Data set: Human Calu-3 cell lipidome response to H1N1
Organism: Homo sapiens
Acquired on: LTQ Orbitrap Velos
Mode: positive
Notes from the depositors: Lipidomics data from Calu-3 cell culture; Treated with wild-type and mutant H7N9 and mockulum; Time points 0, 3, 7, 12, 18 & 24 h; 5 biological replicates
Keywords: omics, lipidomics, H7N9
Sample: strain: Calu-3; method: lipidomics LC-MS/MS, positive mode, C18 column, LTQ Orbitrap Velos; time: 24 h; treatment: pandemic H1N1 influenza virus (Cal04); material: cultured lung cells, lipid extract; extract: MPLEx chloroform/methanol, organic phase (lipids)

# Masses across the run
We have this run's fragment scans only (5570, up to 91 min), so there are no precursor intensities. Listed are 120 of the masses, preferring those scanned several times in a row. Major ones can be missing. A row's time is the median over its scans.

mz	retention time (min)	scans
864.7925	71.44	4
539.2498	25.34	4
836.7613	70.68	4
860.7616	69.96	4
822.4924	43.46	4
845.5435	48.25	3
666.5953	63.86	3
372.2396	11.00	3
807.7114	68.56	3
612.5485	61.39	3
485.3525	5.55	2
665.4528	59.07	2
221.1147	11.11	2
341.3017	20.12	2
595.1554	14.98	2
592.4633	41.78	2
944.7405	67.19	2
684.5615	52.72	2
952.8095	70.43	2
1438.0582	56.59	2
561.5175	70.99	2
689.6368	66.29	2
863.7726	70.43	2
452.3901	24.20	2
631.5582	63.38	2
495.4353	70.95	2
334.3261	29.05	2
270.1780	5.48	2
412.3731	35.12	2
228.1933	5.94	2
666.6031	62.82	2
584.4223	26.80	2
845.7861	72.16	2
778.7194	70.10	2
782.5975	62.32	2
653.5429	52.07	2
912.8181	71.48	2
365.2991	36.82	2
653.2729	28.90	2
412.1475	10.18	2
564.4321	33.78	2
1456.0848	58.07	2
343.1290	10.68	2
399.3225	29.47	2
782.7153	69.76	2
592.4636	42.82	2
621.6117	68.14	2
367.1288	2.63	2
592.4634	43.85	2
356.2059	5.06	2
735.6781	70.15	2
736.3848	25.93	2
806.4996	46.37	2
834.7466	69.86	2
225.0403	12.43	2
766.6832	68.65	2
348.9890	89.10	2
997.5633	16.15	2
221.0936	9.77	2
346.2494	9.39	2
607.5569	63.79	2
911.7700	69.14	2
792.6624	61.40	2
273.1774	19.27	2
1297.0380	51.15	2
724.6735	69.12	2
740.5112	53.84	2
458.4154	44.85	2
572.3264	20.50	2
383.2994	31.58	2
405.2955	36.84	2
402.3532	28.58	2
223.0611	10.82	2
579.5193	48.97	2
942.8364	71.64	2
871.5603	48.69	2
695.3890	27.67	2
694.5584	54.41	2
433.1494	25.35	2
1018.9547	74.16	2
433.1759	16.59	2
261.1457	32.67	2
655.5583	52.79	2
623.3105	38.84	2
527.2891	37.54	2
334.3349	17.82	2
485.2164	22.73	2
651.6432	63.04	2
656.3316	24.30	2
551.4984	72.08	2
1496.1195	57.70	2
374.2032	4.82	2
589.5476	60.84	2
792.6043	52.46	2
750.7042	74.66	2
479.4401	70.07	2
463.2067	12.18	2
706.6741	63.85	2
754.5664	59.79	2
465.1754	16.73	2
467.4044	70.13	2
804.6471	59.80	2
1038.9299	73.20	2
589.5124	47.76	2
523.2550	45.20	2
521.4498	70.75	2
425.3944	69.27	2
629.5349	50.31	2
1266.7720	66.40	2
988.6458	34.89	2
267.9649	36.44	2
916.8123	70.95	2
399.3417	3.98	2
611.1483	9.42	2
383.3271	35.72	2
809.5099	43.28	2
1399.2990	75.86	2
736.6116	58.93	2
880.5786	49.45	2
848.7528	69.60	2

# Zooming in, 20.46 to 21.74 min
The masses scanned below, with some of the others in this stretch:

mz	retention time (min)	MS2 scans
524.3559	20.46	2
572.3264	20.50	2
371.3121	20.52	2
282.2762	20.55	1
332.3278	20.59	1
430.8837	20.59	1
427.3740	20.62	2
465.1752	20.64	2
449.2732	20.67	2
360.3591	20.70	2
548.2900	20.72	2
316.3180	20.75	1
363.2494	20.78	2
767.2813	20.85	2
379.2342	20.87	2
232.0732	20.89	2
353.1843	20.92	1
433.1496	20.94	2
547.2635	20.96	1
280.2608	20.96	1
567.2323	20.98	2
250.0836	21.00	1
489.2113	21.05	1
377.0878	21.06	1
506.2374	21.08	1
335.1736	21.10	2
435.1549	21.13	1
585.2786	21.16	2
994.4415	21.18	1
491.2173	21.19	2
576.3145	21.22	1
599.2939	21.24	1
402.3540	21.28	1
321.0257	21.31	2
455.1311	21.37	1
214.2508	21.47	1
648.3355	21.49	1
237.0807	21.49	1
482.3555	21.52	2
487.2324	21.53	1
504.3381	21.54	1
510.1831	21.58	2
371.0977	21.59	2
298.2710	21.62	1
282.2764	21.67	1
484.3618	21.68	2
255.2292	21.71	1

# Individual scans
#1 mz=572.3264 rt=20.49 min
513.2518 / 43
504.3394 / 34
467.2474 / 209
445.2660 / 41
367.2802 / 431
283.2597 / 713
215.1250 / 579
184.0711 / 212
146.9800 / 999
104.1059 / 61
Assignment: C27H52NNaO8P+; most likely C27H52NO8P as [M+Na]+. No structure assigned. (p = 0.92).
Possible structures for C27H52NO8P [M+Na]+ (probability): CCCCCCCCC=CCCCCCCCC(=O)OCC(COP(=O)([O-])OCC[N+](C)(C)C)OC=O (0.10); other (0.90)
Peak assignments: m/z 513.2518 C24H43NaO8P+ loss of C3H9N; m/z 467.2474 C23H41NaO6P+; m/z 445.2660 C23H42O6P+; m/z 367.2802 C22H39O4+; m/z 283.2597 C18H35O2+; m/z 215.1250 C11H19O4+; m/z 146.9800 C2H5NaO4P+; m/z 104.1059 C5H14NO+

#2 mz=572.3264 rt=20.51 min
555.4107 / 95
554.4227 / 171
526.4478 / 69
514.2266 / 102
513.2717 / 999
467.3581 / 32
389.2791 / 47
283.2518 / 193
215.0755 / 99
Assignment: Composition C27H52NNaO8P+; not identified further. This scan alone may not settle the call. Some main peaks are unassigned, so the spectrum may be mixed.

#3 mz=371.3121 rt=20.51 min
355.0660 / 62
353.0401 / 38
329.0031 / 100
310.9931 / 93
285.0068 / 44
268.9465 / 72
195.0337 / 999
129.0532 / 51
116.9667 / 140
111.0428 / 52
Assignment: Low-mass fragments fit 129.0532 C6H9O3+, 111.0428 C6H7O2+.

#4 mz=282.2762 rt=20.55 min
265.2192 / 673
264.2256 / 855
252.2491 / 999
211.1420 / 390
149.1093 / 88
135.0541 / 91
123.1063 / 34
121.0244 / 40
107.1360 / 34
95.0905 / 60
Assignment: Composition C18H36NO+; not identified further. This scan alone may not settle the call. Some main peaks are unassigned, so the spectrum may be mixed.

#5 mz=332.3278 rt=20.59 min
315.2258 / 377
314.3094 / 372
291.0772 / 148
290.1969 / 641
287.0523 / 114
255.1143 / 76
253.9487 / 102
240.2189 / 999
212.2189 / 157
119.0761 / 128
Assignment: Composition C23H42N+; not identified further. This scan alone may not settle the call.

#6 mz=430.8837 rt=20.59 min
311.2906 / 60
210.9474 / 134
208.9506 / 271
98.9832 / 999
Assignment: Reads as inorganic or metal-containing ion. (p = 0.80)

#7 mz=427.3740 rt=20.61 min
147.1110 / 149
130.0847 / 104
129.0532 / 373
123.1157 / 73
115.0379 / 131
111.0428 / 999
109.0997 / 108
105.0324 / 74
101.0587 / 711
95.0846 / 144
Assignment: C26H51O4+; most likely C26H50O4 as [M+H]+. No structure assigned. (p = 0.93).
Possible structures for C26H50O4 [M+H]+ (probability): bis(8-methylnonyl) hexanedioate, CC(C)CCCCCCCOC(=O)CCCCC(=O)OCCCCCCCC(C)C (0.21); didecyl hexanedioate, CCCCCCCCCCOC(=O)CCCCC(=O)OCCCCCCCCCC (0.08); bis(5-methyl-2-propan-2-ylhexyl) hexanedioate, CC(C)CCC(COC(=O)CCCCC(=O)OCC(CCC(C)C)C(C)C)C(C)C (0.03); other (0.68)
Peak assignments: m/z 129.0532 C6H9O3+; m/z 123.1157 C9H15+; m/z 115.0379 C5H7O3+; m/z 111.0428 C6H7O2+; m/z 109.0997 C8H13+; m/z 105.0324 C7H5O+; m/z 101.0587 C5H9O2+; m/z 95.0846 C7H11+

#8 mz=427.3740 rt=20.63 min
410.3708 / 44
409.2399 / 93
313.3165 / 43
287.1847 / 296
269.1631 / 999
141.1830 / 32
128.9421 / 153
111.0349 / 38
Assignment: Composition C26H51O4+; not identified further. This scan alone may not settle the call. Some main peaks are unassigned, so the spectrum may be mixed.

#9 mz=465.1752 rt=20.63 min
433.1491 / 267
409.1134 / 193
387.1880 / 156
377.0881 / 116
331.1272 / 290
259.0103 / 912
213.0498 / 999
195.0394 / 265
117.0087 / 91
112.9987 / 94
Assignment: Best ion formula, uncertain: C20H35O8P2+. (p = 0.61).
Peak assignments: m/z 433.1491 C19H31O7P2+ loss of CH4O; m/z 409.1134 C16H27O8P2+ loss of C4H8; m/z 377.0881 C15H23O7P2+ loss of C5H12O; m/z 259.0103 C6H13O7P2+; m/z 195.0394 C6H12O5P+; m/z 112.9987 CH6O4P+

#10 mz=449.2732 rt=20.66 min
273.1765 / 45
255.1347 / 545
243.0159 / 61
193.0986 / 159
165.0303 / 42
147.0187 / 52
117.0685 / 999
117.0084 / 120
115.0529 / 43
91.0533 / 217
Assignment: Low-mass fragments fit 117.0685 C9H9+, 91.0533 C7H7+.

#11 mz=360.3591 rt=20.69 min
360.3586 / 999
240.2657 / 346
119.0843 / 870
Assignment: Composition C25H46N+; not identified further. (p = 1.00).
Peak assignments: m/z 360.3586 C25H46N+ (precursor); m/z 240.2657 C16H34N+; m/z 119.0843 C9H11+

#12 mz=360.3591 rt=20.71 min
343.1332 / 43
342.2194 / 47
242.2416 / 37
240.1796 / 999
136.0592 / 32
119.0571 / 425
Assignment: Composition C25H46N+; not identified further. This scan alone may not settle the call. Some main peaks are unassigned, so the spectrum may be mixed.

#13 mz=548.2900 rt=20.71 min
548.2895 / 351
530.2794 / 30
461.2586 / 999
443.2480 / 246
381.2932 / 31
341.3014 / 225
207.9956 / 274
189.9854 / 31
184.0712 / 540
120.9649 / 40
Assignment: Lipid LPS 18:0 (C24H48NO9P, [M+Na]+); chains and positions are not fixed. (p = 0.91).
Peak assignments: m/z 548.2895 C24H48NNaO9P+ (precursor); m/z 461.2586 C21H43NaO7P+ loss of C3H5NO2; m/z 443.2480 C21H41NaO6P+; m/z 341.3014 C21H41O3+; m/z 207.9956 C3H8NNaO6P+

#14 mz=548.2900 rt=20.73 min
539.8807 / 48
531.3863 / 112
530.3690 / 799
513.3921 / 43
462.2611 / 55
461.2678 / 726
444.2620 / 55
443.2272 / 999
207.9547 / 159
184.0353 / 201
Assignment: Composition C24H48NNaO9P+; not identified further. This scan alone may not settle the call.

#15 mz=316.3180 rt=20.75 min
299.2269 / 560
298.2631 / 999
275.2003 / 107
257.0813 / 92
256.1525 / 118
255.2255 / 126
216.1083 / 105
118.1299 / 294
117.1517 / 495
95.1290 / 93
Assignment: Best ion formula, uncertain: C19H42NO2+. Some main peaks are unassigned, so the spectrum may be mixed.

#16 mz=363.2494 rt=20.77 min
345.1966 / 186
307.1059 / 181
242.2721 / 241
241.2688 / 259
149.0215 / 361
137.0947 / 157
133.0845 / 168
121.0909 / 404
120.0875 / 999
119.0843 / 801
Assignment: Best ion formula, uncertain: C22H35O4+. The call may need more than this one scan.

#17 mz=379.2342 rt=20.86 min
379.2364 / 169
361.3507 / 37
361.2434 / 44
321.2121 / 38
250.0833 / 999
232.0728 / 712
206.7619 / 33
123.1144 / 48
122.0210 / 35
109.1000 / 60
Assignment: Likely Octocrylene, CCCCC(CC)COC(=O)C(C#N)=C(c1ccccc1)c1ccccc1 (C24H27NO2, [M+NH4]+). This scan alone may not settle the call. (p = 0.88).
Possible structures for C24H27NO2 [M+NH4]+ (probability): Octocrylene, CCCCC(CC)COC(=O)C(C#N)=C(c1ccccc1)c1ccccc1 (0.88); other (0.12)
Peak assignments: m/z 379.2364 C24H31N2O2+ (precursor); m/z 250.0833 C16H12NO2+ (*OC(=O)C(C#N)=C(c1ccccc1)c1ccccc1); m/z 109.1000 C8H13+

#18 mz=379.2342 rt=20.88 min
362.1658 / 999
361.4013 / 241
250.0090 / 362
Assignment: Composition C24H31N2O2+; not identified further. This scan alone may not settle the call. Some main peaks are unassigned, so the spectrum may be mixed.

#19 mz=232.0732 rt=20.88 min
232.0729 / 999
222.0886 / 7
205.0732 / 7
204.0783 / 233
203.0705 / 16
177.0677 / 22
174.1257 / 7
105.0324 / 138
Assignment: Tentatively 2-Cyano-3,3-diphenylacrylic acid, N#CC(C(=O)O)=C(c1ccccc1)c1ccccc1 or a related isomer (C16H11NO2, [M+H-H2O]+). (p = 0.62).
Possible structures for C16H11NO2 [M+H-H2O]+ (probability): 2-Cyano-3,3-diphenylacrylic acid, N#CC(C(=O)O)=C(c1ccccc1)c1ccccc1 (0.40); other (0.60)
Peak assignments: m/z 232.0729 C16H10NO+ (precursor); m/z 204.0783 C15H10N+ loss of CO; m/z 177.0677 C14H9+ loss of C2HNO; m/z 105.0324 C7H5O+

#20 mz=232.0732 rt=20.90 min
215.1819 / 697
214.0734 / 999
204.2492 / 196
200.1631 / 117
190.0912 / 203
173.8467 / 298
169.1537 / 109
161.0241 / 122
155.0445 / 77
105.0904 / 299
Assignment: Composition C16H10NO+; not identified further. This scan alone may not settle the call. Some main peaks are unassigned, so the spectrum may be mixed.

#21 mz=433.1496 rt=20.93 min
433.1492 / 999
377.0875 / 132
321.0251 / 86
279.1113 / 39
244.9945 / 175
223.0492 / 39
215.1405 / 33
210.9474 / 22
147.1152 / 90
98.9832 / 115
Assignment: Mass differences fit C4H8 to 377.0875. Low-mass fragments fit 147.1152 C11H15+. Formula candidates: C24H27NaO4P+, score 0.10.

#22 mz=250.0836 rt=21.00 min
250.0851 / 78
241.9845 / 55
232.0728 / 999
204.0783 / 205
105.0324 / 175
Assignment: [M+H]+ of C16H11NO2; best candidate, uncertain: 2-Cyano-3,3-diphenylacrylic acid, N#CC(C(=O)O)=C(c1ccccc1)c1ccccc1. (p = 0.68).
Possible structures for C16H11NO2 [M+H]+ (probability): 2-Cyano-3,3-diphenylacrylic acid, N#CC(C(=O)O)=C(c1ccccc1)c1ccccc1 (0.68); other (0.32)
Peak assignments: m/z 250.0851 C16H12NO2+ (precursor); m/z 232.0728 C16H10NO+ loss of H2O; m/z 204.0783 C15H10N+ loss of CH2O2; m/z 105.0324 C7H5O+

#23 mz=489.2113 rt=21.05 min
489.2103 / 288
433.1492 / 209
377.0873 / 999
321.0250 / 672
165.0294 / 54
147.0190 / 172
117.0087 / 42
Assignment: Mass differences fit C4H8 to 433.1492. Formula candidates: C23H39O7P2+, score 0.18.

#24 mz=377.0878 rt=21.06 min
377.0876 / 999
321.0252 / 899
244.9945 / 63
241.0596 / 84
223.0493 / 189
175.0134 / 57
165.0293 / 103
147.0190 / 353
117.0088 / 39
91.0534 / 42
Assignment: Reads as metal adduct ion. (p = 0.66)

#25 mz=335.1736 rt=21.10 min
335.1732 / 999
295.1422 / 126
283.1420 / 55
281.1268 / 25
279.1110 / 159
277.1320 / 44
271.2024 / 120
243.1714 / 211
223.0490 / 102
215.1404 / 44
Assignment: Mass differences fit C4H8 to 279.1110. Formula candidates: C19H28O3P+, score 0.11.

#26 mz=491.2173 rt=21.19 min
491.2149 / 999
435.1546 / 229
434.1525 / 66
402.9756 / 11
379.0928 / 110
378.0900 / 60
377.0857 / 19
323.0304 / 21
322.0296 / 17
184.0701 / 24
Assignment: Mass differences fit C4H8 to 435.1546. Formula candidates: C33H31O4+, score 0.44.

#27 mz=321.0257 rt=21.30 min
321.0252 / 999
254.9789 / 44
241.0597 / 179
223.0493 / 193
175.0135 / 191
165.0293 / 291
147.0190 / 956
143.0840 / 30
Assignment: Reads as metal adduct ion. (p = 0.52)

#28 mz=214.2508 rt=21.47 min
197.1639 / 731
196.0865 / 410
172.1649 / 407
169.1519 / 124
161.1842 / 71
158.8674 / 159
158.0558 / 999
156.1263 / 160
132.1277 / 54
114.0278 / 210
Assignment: Best ion formula, uncertain: C14H32N+. Some main peaks are unassigned, so the spectrum may be mixed.

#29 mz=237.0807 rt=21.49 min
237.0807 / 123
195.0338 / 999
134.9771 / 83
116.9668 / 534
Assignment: Reads as inorganic or metal-containing ion. (p = 0.93)

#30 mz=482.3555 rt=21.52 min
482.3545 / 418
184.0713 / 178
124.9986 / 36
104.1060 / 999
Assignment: Likely the lipid LPC O-16:0 (C24H52NO6P, [M+H]+). (p = 0.84).
Peak assignments: m/z 482.3545 C24H53NO6P+ (precursor); m/z 184.0713 C5H15NO4P+; m/z 104.1060 C5H14NO+

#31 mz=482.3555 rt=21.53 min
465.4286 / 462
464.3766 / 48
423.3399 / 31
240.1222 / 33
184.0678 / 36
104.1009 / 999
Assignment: Best ion formula, uncertain: C24H53NO6P+. Some main peaks are unassigned, so the spectrum may be mixed.

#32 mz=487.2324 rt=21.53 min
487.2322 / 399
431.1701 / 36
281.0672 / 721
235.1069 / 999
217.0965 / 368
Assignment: Formula candidates: C24H41O6P2+, score 0.89. Top candidate: [M+H]+ of C24H40O6P2. If C24H41O6P2+: peaks explained: 281.0672 C10H19O5P2+, 217.0965 C10H18O3P+.

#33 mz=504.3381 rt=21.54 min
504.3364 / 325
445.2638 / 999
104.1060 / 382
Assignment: Comes out with scan 30, and together they fit one molecule, C24H52NO6P, as [M+H]+ there and [M+Na]+ here. That would make the ion C24H52NNaO6P+.
Peak assignments: m/z 504.3364 C24H52NNaO6P+ (precursor); m/z 445.2638 C21H43NaO6P+ loss of C3H9N; m/z 104.1060 C5H14NO+

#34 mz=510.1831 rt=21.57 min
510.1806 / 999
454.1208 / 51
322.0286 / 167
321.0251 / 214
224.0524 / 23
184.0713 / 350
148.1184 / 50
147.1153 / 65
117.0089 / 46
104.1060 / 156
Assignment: Mass differences fit C4H8 to 454.1208. Low-mass fragments fit 147.1153 C11H15+, 104.1060 C5H14NO+.

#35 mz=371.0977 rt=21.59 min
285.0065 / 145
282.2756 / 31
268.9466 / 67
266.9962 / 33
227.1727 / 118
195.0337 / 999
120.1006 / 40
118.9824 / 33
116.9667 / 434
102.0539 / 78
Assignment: Reads as siloxane background ion. This scan alone may not settle the call. (p = 0.93)

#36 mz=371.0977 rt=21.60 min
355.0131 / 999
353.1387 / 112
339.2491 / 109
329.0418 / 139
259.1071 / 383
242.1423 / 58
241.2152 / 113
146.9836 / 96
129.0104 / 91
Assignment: Reads as siloxane background ion. This scan alone may not settle the call. (p = 0.93)

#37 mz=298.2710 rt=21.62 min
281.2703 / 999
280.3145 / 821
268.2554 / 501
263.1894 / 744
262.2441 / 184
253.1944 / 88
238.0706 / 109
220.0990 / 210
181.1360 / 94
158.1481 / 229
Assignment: Best ion formula, uncertain: C18H36NO2+. Some main peaks are unassigned, so the spectrum may be mixed.

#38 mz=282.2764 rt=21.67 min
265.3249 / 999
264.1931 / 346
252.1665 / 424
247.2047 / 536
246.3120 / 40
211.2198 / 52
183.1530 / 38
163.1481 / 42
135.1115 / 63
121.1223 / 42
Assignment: Best ion formula, uncertain: C18H36NO+. Some main peaks are unassigned, so the spectrum may be mixed.

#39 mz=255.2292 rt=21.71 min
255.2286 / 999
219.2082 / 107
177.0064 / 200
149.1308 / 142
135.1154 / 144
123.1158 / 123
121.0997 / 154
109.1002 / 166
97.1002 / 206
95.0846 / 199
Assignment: Best ion formula, uncertain: C16H31O2+. (p = 0.80).
Peak assignments: m/z 255.2286 C16H31O2+ (precursor); m/z 219.2082 C16H27+ loss of 2 H2O; m/z 135.1154 C10H15+; m/z 123.1158 C9H15+; m/z 121.0997 C9H13+; m/z 109.1002 C8H13+; m/z 97.1002 C7H13+; m/z 95.0846 C7H11+

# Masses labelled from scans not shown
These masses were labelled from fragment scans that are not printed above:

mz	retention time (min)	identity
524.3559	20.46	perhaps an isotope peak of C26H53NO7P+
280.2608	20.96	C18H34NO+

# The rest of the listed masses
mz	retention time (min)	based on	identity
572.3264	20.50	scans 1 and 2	probably C27H52NO8P [M+Na]+
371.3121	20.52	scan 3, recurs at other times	unknown (perhaps background, or a peak's tail)
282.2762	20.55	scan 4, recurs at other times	probably C18H36NO+ (the spectrum may be mixed) (perhaps background, or a peak's tail)
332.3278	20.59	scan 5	probably C23H42N+
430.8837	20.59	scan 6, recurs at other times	probably an inorganic or metal-containing ion (perhaps background, or a peak's tail)
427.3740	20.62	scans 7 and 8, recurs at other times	probably C26H50O4 [M+H]+ (perhaps background, or a peak's tail)
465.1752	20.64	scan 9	tentatively C20H35O8P2+
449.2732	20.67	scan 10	unknown
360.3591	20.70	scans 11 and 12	C25H46N+
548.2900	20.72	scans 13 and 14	LPS 18:0, C24H48NO9P [M+Na]+
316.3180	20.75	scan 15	tentatively C19H42NO2+ (the spectrum may be mixed)
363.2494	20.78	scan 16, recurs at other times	tentatively C22H35O4+ (perhaps background, or a peak's tail)
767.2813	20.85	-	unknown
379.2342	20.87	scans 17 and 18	likely Octocrylene, C24H27NO2 [M+NH4]+, usually a lab contaminant
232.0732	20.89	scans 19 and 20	tentatively 2-Cyano-3,3-diphenylacrylic acid or an isomer, C16H11NO2 [M+H-H2O]+
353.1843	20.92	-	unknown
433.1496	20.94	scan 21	unknown
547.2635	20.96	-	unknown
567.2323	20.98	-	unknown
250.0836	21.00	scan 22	tentatively 2-Cyano-3,3-diphenylacrylic acid, C16H11NO2 [M+H]+
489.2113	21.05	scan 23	unknown
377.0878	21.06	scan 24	probably a metal adduct ion
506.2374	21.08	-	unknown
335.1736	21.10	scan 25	unknown
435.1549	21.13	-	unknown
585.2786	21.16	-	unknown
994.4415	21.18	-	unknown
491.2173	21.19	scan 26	unknown
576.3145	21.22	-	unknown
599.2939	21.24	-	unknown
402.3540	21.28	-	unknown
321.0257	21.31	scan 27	probably a metal adduct ion
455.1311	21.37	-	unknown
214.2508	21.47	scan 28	tentatively C14H32N+ (the spectrum may be mixed)
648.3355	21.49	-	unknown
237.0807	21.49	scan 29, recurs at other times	probably an inorganic or metal-containing ion (perhaps background, or a peak's tail)
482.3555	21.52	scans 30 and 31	likely LPC O-16:0, C24H52NO6P [M+H]+
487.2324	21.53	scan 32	unknown
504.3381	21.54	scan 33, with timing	probably [M+Na]+ of the molecule that gives 482.3555 (likely LPC O-16:0)
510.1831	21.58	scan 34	unknown
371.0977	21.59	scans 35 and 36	probably a siloxane background ion
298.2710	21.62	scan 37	tentatively C18H36NO2+ (the spectrum may be mixed)
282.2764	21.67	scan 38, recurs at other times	tentatively C18H36NO+ (the spectrum may be mixed) (perhaps background, or a peak's tail)
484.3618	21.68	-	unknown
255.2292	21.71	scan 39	tentatively C16H31O2+

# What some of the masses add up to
- At 21.52 min, 2 masses probably come from one molecule, likely LPC O-16:0 (C24H52NO6P): 482.3555 [M+H]+ and 504.3381 [M+Na]+.